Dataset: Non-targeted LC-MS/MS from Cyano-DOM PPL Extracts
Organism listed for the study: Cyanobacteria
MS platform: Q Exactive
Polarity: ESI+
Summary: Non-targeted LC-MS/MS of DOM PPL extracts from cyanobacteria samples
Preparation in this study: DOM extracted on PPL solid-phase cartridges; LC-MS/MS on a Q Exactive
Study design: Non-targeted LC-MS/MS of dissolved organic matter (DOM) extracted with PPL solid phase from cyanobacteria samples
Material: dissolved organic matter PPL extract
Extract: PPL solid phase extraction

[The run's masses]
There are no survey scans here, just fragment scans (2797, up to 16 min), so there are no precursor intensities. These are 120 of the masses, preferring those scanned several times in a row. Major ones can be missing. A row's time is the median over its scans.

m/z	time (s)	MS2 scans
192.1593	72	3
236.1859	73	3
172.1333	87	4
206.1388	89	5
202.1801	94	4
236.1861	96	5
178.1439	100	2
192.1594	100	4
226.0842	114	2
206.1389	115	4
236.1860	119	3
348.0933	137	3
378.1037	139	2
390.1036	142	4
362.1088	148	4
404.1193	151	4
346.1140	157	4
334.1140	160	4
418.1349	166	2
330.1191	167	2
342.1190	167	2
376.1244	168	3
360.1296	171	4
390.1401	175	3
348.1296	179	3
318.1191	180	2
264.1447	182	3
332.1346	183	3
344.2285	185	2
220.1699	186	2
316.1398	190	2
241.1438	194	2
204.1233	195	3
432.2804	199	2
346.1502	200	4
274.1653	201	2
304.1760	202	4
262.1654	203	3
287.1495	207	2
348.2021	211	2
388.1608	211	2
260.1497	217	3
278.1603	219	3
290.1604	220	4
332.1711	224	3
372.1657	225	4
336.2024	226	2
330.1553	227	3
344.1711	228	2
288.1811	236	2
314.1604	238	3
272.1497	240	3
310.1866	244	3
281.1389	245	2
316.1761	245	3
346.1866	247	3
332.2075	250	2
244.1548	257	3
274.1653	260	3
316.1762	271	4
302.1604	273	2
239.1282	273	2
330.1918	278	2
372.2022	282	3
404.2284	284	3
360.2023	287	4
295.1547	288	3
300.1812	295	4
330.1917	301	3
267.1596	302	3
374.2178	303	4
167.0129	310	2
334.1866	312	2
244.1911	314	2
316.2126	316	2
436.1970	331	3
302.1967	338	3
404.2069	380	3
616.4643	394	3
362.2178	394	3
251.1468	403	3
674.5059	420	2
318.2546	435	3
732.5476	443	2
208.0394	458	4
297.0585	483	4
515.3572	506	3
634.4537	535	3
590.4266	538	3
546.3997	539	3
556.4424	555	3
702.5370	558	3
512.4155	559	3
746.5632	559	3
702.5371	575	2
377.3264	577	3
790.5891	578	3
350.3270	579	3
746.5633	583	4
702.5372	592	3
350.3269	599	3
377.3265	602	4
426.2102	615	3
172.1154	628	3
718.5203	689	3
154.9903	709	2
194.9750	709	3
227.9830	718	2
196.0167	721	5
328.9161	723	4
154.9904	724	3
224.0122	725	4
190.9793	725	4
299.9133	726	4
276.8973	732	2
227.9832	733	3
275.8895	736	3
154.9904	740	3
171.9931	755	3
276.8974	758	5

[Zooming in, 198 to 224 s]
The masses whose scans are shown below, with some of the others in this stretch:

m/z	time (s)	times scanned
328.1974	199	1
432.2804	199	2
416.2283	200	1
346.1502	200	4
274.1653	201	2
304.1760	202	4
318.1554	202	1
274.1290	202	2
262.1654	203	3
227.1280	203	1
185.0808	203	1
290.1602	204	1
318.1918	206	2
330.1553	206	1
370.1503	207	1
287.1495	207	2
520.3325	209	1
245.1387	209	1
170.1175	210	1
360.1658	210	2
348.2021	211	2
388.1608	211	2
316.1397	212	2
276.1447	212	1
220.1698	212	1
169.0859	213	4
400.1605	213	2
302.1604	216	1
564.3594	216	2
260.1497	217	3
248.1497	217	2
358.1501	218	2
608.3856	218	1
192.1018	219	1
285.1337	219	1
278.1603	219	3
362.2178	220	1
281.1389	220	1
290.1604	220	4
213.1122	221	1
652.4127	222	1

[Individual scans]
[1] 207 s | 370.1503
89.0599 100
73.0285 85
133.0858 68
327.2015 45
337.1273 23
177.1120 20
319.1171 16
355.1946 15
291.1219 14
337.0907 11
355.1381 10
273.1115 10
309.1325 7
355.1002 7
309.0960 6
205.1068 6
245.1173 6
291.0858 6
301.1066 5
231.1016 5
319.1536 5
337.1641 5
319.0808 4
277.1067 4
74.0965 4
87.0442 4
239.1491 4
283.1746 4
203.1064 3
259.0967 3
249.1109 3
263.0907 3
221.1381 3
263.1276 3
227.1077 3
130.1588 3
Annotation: Tentative composition C17H24NO8+.
Peaks:
  309.1325 C16H21O6+ (CH3NO2 lost)
  309.0960 C15H17O7+ (C2H7NO lost)
  291.1219 C16H19O5+ (CH5NO3 lost)
  291.0858 C15H15O6+
  277.1067 C15H17O5+ (C2H7NO3 lost)
  273.1115 C16H17O4+
  245.1173 C15H17O3+
  231.1016 C14H15O3+
  205.1068 C9H17O5+
  177.1120 C8H17O4+
  133.0858 C6H13O3+
  89.0599 C4H9O2+
  73.0285 C3H5O2+

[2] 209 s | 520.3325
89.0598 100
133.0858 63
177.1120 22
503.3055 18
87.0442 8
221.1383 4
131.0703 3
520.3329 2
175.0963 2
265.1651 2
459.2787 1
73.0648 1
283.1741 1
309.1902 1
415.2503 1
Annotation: Neutral formula C22H46O12 ([M+NH4]+); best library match undecaethylene glycol, SMILES C(COCCO)OCCOCCOCCOCCOCCOCCOCCOCCOCCO. (Organic oxygen compounds > Organooxygen compounds).
Peaks:
  520.3329 C22H50NO12+ precursor
  503.3055 C22H47O12+ (NH3 lost)
  221.1383 C10H21O5+ (*CCOCCOCCOCCOCCO)
  177.1120 C8H17O4+ (*CCOCCOCCOCCO)
  175.0963 C8H15O4+
  133.0858 C6H13O3+ (*CCOCCOCCO)
  131.0703 C6H11O3+
  89.0598 C4H9O2+ (*CCOCCO)
  87.0442 C4H7O2+
  73.0648 C4H9O+

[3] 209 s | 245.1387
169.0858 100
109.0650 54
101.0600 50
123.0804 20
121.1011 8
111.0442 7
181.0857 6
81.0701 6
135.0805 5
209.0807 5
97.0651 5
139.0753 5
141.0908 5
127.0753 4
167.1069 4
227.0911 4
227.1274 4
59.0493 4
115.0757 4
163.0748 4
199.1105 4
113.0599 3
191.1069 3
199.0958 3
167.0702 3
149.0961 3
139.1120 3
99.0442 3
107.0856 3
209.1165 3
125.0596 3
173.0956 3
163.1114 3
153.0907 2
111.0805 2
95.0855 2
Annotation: Composition C12H21O5+; not identified further.
Peaks:
  227.1274 C12H19O4+ (H2O lost)
  181.0857 C10H13O3+
  169.0858 C9H13O3+ (C3H8O2 lost)
  167.1069 C10H15O2+ (C2H6O3 lost)
  141.0908 C8H13O2+
  139.0753 C8H11O2+
  135.0805 C9H11O+
  127.0753 C7H11O2+
  123.0804 C8H11O+
  121.1011 C9H13+
  111.0442 C6H7O2+
  109.0650 C7H9O+
  101.0600 C5H9O2+
  97.0651 C6H9O+
  81.0701 C6H9+

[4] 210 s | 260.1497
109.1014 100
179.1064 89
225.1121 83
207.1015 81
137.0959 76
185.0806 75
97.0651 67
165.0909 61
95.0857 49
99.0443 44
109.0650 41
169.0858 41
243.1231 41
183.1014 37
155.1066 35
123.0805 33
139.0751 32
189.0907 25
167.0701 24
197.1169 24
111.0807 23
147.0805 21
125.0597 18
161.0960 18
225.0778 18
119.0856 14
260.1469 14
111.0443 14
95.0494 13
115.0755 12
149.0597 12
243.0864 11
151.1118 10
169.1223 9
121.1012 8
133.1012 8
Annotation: Composition C12H22NO5+; not identified further.
Peaks:
  260.1469 C12H22NO5+ precursor
  243.1231 C12H19O5+ (NH3 lost)
  225.1121 C12H17O4+ (H2O + NH3 lost)
  207.1015 C12H15O3+ (2 H2O + NH3 lost)
  197.1169 C11H17O3+ (CH5NO2 lost)
  189.0907 C12H13O2+
  185.0806 C9H13O4+ (C3H9NO lost)
  183.1014 C10H15O3+ (C2H7NO2 lost)
  179.1064 C11H15O2+
  169.1223 C10H17O2+ (C2H5NO3 lost)
  169.0858 C9H13O3+ (C3H9NO2 lost)
  167.0701 C9H11O3+
  165.0909 C10H13O2+
  161.0960 C11H13O+
  155.1066 C9H15O2+
  151.1118 C10H15O+
  149.0597 C9H9O2+
  147.0805 C10H11O+
  139.0751 C8H11O2+
  137.0959 C9H13O+
  133.1012 C10H13+
  125.0597 C7H9O2+
  123.0805 C8H11O+
  121.1012 C9H13+
  119.0856 C9H11+
  115.0755 C6H11O2+
  111.0807 C7H11O+
  111.0443 C6H7O2+
  109.1014 C8H13+
  109.0650 C7H9O+
  99.0443 C5H7O2+
  97.0651 C6H9O+
  95.0857 C7H11+
  95.0494 C6H7O+

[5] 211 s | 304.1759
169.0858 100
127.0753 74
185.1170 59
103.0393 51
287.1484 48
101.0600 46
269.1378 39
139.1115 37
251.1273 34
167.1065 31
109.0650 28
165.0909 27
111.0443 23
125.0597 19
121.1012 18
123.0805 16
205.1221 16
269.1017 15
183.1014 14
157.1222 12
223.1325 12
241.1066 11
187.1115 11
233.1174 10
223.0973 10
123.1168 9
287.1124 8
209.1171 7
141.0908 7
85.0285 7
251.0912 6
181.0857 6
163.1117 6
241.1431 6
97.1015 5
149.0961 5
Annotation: C14H26NO6+; most likely C14H22O6 as [M+NH4]+. No structure assigned.
Peaks:
  287.1484 C14H23O6+ (NH3 lost)
  269.1378 C14H21O5+ (H2O + NH3 lost)
  251.1273 C14H19O4+ (2 H2O + NH3 lost)
  241.1431 C13H21O4+ (CH5NO2 lost)
  241.1066 C12H17O5+
  233.1174 C14H17O3+
  223.1325 C13H19O3+
  223.0973 C12H15O4+
  209.1171 C12H17O3+
  205.1221 C13H17O2+
  187.1115 C13H15O+
  185.1170 C10H17O3+
  183.1014 C10H15O3+
  169.0858 C9H13O3+
  167.1065 C10H15O2+
  165.0909 C10H13O2+
  163.1117 C11H15O+
  157.1222 C9H17O2+
  149.0961 C10H13O+
  141.0908 C8H13O2+
  139.1115 C9H15O+
  127.0753 C7H11O2+
  125.0597 C7H9O2+
  123.1168 C9H15+
  123.0805 C8H11O+
  121.1012 C9H13+
  111.0443 C6H7O2+
  109.0650 C7H9O+
  103.0393 C4H7O3+
  101.0600 C5H9O2+
  97.1015 C7H13+
  85.0285 C4H5O2+

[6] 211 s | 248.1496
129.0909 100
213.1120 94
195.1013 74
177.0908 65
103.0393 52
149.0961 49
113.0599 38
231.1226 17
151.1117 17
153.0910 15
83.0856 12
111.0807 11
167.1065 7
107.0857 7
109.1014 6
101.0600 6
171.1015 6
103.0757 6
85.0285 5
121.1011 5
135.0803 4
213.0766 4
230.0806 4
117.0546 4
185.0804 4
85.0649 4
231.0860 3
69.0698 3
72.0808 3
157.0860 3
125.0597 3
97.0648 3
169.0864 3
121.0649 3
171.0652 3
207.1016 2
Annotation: Composition C11H22NO5+; not identified further.
Peaks:
  231.1226 C11H19O5+ (NH3 lost)
  213.1120 C11H17O4+ (H2O + NH3 lost)
  195.1013 C11H15O3+ (2 H2O + NH3 lost)
  185.0804 C9H13O4+
  177.0908 C11H13O2+
  171.1015 C9H15O3+ (C2H7NO2 lost)
  167.1065 C10H15O2+
  153.0910 C9H13O2+
  151.1117 C10H15O+
  149.0961 C10H13O+
  135.0803 C9H11O+
  129.0909 C7H13O2+
  121.1011 C9H13+
  117.0546 C5H9O3+
  113.0599 C6H9O2+
  111.0807 C7H11O+
  109.1014 C8H13+
  107.0857 C8H11+
  103.0757 C5H11O2+
  103.0393 C4H7O3+
  101.0600 C5H9O2+
  85.0285 C4H5O2+
  83.0856 C6H11+

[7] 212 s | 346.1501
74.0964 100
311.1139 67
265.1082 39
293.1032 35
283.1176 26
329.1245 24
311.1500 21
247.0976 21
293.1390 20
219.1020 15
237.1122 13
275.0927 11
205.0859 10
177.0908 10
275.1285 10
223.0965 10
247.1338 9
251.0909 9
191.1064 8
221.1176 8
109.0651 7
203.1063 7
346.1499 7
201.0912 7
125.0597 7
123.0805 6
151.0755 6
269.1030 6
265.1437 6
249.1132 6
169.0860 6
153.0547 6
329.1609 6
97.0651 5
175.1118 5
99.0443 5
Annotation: Composition C15H24NO8+; not identified further.
Peaks:
  346.1499 C15H24NO8+ precursor
  329.1245 C15H21O8+ (NH3 lost)
  311.1139 C15H19O7+ (H2O + NH3 lost)
  293.1032 C15H17O6+ (2 H2O + NH3 lost)
  283.1176 C14H19O6+ (CH5NO2 lost)
  275.0927 C15H15O5+
  269.1030 C13H17O6+ (C2H7NO2 lost)
  265.1082 C14H17O5+
  251.0909 C13H15O5+
  249.1132 C14H17O4+
  247.0976 C14H15O4+
  237.1122 C13H17O4+
  223.0965 C12H15O4+
  221.1176 C13H17O3+
  219.1020 C13H15O3+
  205.0859 C12H13O3+
  203.1063 C13H15O2+
  201.0912 C13H13O2+
  191.1064 C12H15O2+
  177.0908 C11H13O2+
  175.1118 C12H15O+
  169.0860 C9H13O3+
  153.0547 C8H9O3+
  151.0755 C9H11O2+
  125.0597 C7H9O2+
  123.0805 C8H11O+
  109.0651 C7H9O+
  99.0443 C5H7O2+
  97.0651 C6H9O+

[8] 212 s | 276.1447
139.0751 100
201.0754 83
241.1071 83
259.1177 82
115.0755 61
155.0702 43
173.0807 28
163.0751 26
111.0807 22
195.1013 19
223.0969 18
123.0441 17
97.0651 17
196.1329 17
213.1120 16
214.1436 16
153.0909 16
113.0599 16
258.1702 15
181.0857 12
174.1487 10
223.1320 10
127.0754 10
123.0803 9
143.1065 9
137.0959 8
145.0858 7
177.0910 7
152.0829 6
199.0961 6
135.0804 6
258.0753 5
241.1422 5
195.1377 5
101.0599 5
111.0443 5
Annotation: C12H22NO6+; most likely C12H18O6 as [M+NH4]+. No structure assigned.
Peaks:
  259.1177 C12H19O6+ (NH3 lost)
  241.1071 C12H17O5+ (H2O + NH3 lost)
  223.0969 C12H15O4+ (2 H2O + NH3 lost)
  214.1436 C11H20NO3+ (CH2O3 lost)
  213.1120 C11H17O4+ (CH5NO2 lost)
  201.0754 C9H13O5+ (C3H9NO lost)
  199.0961 C10H15O4+ (C2H7NO2 lost)
  196.1329 C11H18NO2+ (CH4O4 lost)
  195.1013 C11H15O3+
  181.0857 C10H13O3+
  177.0910 C11H13O2+
  174.1487 C9H20NO2+
  173.0807 C8H13O4+
  163.0751 C10H11O2+
  155.0702 C8H11O3+
  153.0909 C9H13O2+
  145.0858 C7H13O3+
  143.1065 C8H15O2+
  139.0751 C8H11O2+
  137.0959 C9H13O+
  135.0804 C9H11O+
  127.0754 C7H11O2+
  123.0803 C8H11O+
  123.0441 C7H7O2+
  115.0755 C6H11O2+
  113.0599 C6H9O2+
  111.0807 C7H11O+
  111.0443 C6H7O2+
  101.0599 C5H9O2+
  97.0651 C6H9O+

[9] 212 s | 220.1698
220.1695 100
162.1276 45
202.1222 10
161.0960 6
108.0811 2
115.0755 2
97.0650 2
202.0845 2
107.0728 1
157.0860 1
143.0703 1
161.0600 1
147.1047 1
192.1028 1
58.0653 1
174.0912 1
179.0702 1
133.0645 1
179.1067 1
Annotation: C14H22NO+; most likely C14H21NO as [M+H]+. No structure assigned.
Possible structures for C14H21NO [M+H]+ (probability):
  CC(=O)CC(C)NC(C)Cc1ccccc1 (0.18)
  none of these (0.82)
Peaks:
  220.1695 C14H22NO+ precursor
  162.1276 C11H16N+ (C3H6O lost)
  161.0960 C11H13O+ (C3H9N lost)
  108.0811 C7H10N+
  97.0650 C6H9O+

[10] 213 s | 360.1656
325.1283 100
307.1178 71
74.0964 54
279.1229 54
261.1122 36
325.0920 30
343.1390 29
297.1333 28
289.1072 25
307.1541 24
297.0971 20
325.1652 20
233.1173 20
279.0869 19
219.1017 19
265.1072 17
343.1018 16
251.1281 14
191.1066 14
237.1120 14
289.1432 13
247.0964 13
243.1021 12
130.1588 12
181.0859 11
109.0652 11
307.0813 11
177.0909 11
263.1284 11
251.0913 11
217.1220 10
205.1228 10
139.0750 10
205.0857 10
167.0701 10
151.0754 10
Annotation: Composition C16H26NO8+; not identified further.
Peaks:
  343.1390 C16H23O8+ (NH3 lost)
  325.1283 C16H21O7+ (H2O + NH3 lost)
  307.1178 C16H19O6+ (2 H2O + NH3 lost)
  297.1333 C15H21O6+ (CH5NO2 lost)
  297.0971 C14H17O7+
  289.1072 C16H17O5+
  279.1229 C15H19O5+
  279.0869 C14H15O6+
  265.1072 C14H17O5+
  263.1284 C15H19O4+
  261.1122 C15H17O4+
  251.1281 C14H19O4+
  251.0913 C13H15O5+
  247.0964 C14H15O4+
  243.1021 C15H15O3+
  237.1120 C13H17O4+
  233.1173 C14H17O3+
  219.1017 C13H15O3+
  217.1220 C14H17O2+
  205.1228 C13H17O2+
  191.1066 C12H15O2+
  181.0859 C10H13O3+
  177.0909 C11H13O2+
  167.0701 C9H11O3+
  151.0754 C9H11O2+
  139.0750 C8H11O2+
  109.0652 C7H9O+

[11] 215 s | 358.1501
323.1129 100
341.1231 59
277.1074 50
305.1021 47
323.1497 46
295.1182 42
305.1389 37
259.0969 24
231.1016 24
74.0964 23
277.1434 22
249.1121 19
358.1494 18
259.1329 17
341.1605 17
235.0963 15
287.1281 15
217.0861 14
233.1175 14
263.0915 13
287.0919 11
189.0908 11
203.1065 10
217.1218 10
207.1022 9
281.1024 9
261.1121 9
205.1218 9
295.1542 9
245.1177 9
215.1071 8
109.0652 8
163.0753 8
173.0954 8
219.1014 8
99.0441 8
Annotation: Composition C16H24NO8+; not identified further.
Peaks:
  358.1494 C16H24NO8+ precursor
  341.1231 C16H21O8+ (NH3 lost)
  323.1129 C16H19O7+ (H2O + NH3 lost)
  305.1021 C16H17O6+ (2 H2O + NH3 lost)
  295.1182 C15H19O6+ (CH5NO2 lost)
  287.0919 C16H15O5+
  281.1024 C14H17O6+ (C2H7NO2 lost)
  277.1074 C15H17O5+
  263.0915 C14H15O5+
  261.1121 C15H17O4+
  259.0969 C15H15O4+
  249.1121 C14H17O4+
  245.1177 C15H17O3+
  235.0963 C13H15O4+
  233.1175 C14H17O3+
  231.1016 C14H15O3+
  219.1014 C13H15O3+
  217.1218 C14H17O2+
  217.0861 C13H13O3+
  215.1071 C14H15O2+
  207.1022 C12H15O3+
  205.1218 C13H17O2+
  203.1065 C13H15O2+
  189.0908 C12H13O2+
  173.0954 C12H13O+
  163.0753 C10H11O2+
  109.0652 C7H9O+
  99.0441 C5H7O2+

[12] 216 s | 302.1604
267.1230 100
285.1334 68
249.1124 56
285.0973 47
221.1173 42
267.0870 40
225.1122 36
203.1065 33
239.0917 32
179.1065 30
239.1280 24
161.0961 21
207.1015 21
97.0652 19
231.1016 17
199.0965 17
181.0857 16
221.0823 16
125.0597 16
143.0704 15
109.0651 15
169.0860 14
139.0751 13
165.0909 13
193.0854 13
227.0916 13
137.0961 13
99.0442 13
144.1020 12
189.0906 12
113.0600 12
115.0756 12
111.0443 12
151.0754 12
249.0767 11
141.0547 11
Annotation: Composition C14H24NO6+; not identified further.
Peaks:
  285.1334 C14H21O6+ (NH3 lost)
  267.1230 C14H19O5+ (H2O + NH3 lost)
  249.1124 C14H17O4+ (2 H2O + NH3 lost)
  239.1280 C13H19O4+ (CH5NO2 lost)
  239.0917 C12H15O5+
  231.1016 C14H15O3+
  227.0916 C11H15O5+ (C3H9NO lost)
  225.1122 C12H17O4+ (C2H7NO2 lost)
  221.1173 C13H17O3+
  207.1015 C12H15O3+
  203.1065 C13H15O2+
  199.0965 C10H15O4+
  193.0854 C11H13O3+
  189.0906 C12H13O2+
  181.0857 C10H13O3+
  179.1065 C11H15O2+
  169.0860 C9H13O3+
  165.0909 C10H13O2+
  161.0961 C11H13O+
  151.0754 C9H11O2+
  143.0704 C7H11O3+
  141.0547 C7H9O3+
  139.0751 C8H11O2+
  137.0961 C9H13O+
  125.0597 C7H9O2+
  115.0756 C6H11O2+
  113.0600 C6H9O2+
  111.0443 C6H7O2+
  109.0651 C7H9O+
  99.0442 C5H7O2+
  97.0652 C6H9O+

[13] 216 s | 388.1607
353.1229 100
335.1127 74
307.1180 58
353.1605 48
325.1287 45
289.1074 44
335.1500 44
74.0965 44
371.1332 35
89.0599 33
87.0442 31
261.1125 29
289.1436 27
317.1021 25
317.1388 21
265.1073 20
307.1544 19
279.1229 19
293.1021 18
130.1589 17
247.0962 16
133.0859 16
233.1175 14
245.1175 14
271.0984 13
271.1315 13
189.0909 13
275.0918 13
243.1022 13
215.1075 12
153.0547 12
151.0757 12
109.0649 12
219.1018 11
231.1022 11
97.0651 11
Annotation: Composition C17H26NO9+; not identified further.
Peaks:
  371.1332 C17H23O9+ (NH3 lost)
  353.1229 C17H21O8+ (H2O + NH3 lost)
  335.1127 C17H19O7+ (2 H2O + NH3 lost)
  325.1287 C16H21O7+ (CH5NO2 lost)
  317.1021 C17H17O6+
  307.1180 C16H19O6+
  293.1021 C15H17O6+
  289.1074 C16H17O5+
  279.1229 C15H19O5+
  275.0918 C15H15O5+
  265.1073 C14H17O5+
  261.1125 C15H17O4+
  247.0962 C14H15O4+
  245.1175 C15H17O3+
  243.1022 C15H15O3+
  233.1175 C14H17O3+
  231.1022 C14H15O3+
  219.1018 C13H15O3+
  215.1075 C14H15O2+
  189.0909 C12H13O2+
  153.0547 C8H9O3+
  151.0757 C9H11O2+
  133.0859 C6H13O3+
  109.0649 C7H9O+
  97.0651 C6H9O+
  89.0599 C4H9O2+
  87.0442 C4H7O2+

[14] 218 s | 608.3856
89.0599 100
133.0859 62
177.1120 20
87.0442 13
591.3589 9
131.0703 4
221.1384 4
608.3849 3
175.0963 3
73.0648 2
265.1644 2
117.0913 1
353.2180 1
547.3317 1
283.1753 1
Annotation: [M+NH4]+ of C26H54O14. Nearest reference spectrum HO-PEG13-OH, C(COCCOCCOCCOCCOCCOCCOCCOCCOCCOCCO)OCCOCCO; the fit is partial, so an isomer is as likely.
Peaks:
  608.3849 C26H58NO14+ precursor
  265.1644 C12H25O6+
  221.1384 C10H21O5+
  177.1120 C8H17O4+
  133.0859 C6H13O3+
  117.0913 C6H13O2+
  89.0599 C4H9O2+
  87.0442 C4H7O2+
  73.0648 C4H9O+

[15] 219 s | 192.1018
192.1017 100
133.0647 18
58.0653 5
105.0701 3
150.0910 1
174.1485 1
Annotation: Composition C11H14NO2+; not identified further.
Peaks:
  192.1017 C11H14NO2+ precursor
  150.0910 C9H12NO+ (C2H2O lost)
  133.0647 C9H9O+ (C2H5NO lost)
  105.0701 C8H9+ (C3H5NO2 lost)
  58.0653 C3H8N+

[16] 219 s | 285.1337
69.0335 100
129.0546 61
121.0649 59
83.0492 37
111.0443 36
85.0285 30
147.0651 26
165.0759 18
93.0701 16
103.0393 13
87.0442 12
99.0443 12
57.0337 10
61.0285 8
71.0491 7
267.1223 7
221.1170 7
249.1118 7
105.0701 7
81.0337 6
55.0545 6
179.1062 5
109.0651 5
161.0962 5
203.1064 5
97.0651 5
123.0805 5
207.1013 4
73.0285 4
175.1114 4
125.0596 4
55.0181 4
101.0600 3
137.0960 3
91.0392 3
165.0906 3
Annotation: Composition C14H21O6+; not identified further.
Peaks:
  267.1223 C14H19O5+ (H2O lost)
  249.1118 C14H17O4+ (2 H2O lost)
  221.1170 C13H17O3+ (CH2O2 + H2O lost)
  207.1013 C12H15O3+ (C2H6O3 lost)
  203.1064 C13H15O2+
  179.1062 C11H15O2+
  165.0759 C6H13O5+
  161.0962 C11H13O+
  147.0651 C6H11O4+
  129.0546 C6H9O3+
  123.0805 C8H11O+
  121.0649 C8H9O+
  111.0443 C6H7O2+
  109.0651 C7H9O+
  105.0701 C8H9+
  103.0393 C4H7O3+
  99.0443 C5H7O2+
  97.0651 C6H9O+
  93.0701 C7H9+
  87.0442 C4H7O2+
  85.0285 C4H5O2+
  83.0492 C5H7O+
  81.0337 C5H5O+
  71.0491 C4H7O+
  69.0335 C4H5O+
  61.0285 C2H5O2+
  57.0337 C3H5O+
  55.0545 C4H7+

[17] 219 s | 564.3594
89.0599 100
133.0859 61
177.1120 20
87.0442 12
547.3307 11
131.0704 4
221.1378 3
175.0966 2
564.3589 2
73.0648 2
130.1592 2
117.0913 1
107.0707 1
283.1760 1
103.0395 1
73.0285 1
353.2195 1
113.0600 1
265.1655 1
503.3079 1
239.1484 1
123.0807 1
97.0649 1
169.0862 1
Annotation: dodecaethylene glycol, C24H50O13, [M+NH4]+, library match (level 2). SMILES OCCOCCOCCOCCOCCOCCOCCOCCOCCOCCOCCOCCO Isomers are not excluded. (Organooxygen compounds).
Peaks:
  564.3589 C24H54NO13+ precursor
  547.3307 C24H51O13+ (NH3 lost)
  265.1655 C12H25O6+ (*CCOCCOCCOCCOCCOCCO)
  221.1378 C10H21O5+ (*CCOCCOCCOCCOCCO)
  177.1120 C8H17O4+ (*CCOCCOCCOCCO)
  175.0966 C8H15O4+
  133.0859 C6H13O3+ (*CCOCCOCCO)
  131.0704 C6H11O3+
  117.0913 C6H13O2+
  89.0599 C4H9O2+ (*CCOCCO)
  87.0442 C4H7O2+
  73.0648 C4H9O+

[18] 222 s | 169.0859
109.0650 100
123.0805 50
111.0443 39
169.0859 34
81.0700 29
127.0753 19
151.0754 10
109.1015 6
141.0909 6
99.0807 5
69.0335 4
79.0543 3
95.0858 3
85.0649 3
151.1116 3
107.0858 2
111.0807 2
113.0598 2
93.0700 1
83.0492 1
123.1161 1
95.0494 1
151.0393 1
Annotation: Composition C9H13O3+; not identified further.
Peaks:
  169.0859 C9H13O3+ precursor
  151.0754 C9H11O2+ (H2O lost)
  141.0909 C8H13O2+ (CO lost)
  127.0753 C7H11O2+ (C2H2O lost)
  123.0805 C8H11O+ (CH2O2 lost)
  111.0443 C6H7O2+ (C3H6O lost)
  109.0650 C7H9O+ (C2H4O2 lost)
  99.0807 C6H11O+ (C3H2O2 lost)
  81.0700 C6H9+ (C3H4O3 lost)
  69.0335 C4H5O+

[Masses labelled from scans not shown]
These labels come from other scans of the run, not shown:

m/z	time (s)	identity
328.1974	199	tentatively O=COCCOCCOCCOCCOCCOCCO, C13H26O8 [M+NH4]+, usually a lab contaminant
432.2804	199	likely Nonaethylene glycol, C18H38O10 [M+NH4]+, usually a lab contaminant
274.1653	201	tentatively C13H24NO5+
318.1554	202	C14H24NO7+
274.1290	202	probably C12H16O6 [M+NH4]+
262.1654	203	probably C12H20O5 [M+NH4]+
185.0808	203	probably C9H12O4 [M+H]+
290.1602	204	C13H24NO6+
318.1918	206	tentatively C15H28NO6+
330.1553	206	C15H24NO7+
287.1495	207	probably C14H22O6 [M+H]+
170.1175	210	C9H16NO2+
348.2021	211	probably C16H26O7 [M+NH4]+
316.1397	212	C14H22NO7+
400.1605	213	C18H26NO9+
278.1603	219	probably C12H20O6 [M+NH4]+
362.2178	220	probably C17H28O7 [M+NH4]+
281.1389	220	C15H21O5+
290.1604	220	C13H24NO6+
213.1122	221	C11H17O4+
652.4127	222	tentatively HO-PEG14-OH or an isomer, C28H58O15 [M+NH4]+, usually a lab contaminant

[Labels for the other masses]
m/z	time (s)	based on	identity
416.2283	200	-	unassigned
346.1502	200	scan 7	C15H24NO8+
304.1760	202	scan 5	probably C14H22O6 [M+NH4]+
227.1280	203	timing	probably [M+H-H2O]+ of the molecule that gives 262.1654 (C12H20O5)
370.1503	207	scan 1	tentatively C17H24NO8+
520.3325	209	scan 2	putatively undecaethylene glycol, C22H46O12 [M+NH4]+, usually a lab contaminant
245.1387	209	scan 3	C12H21O5+
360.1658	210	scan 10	C16H26NO8+
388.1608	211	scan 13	C17H26NO9+
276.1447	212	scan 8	probably C12H18O6 [M+NH4]+
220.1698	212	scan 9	probably C14H21NO [M+H]+
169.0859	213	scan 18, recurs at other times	C9H13O3+ (perhaps background, or a peak's tail)
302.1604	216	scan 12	C14H24NO6+
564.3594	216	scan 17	putatively dodecaethylene glycol, C24H50O13 [M+NH4]+, usually a lab contaminant
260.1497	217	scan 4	C12H22NO5+
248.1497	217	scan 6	C11H22NO5+
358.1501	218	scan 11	C16H24NO8+
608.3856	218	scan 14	tentatively HO-PEG13-OH or an isomer, C26H54O14 [M+NH4]+, usually a lab contaminant
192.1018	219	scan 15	C11H14NO2+
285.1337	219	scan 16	C14H21O6+

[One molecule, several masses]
- At 203 s, 2 masses probably come from one molecule, C12H20O5: 262.1654 [M+NH4]+ and 227.1280 [M+H-H2O]+.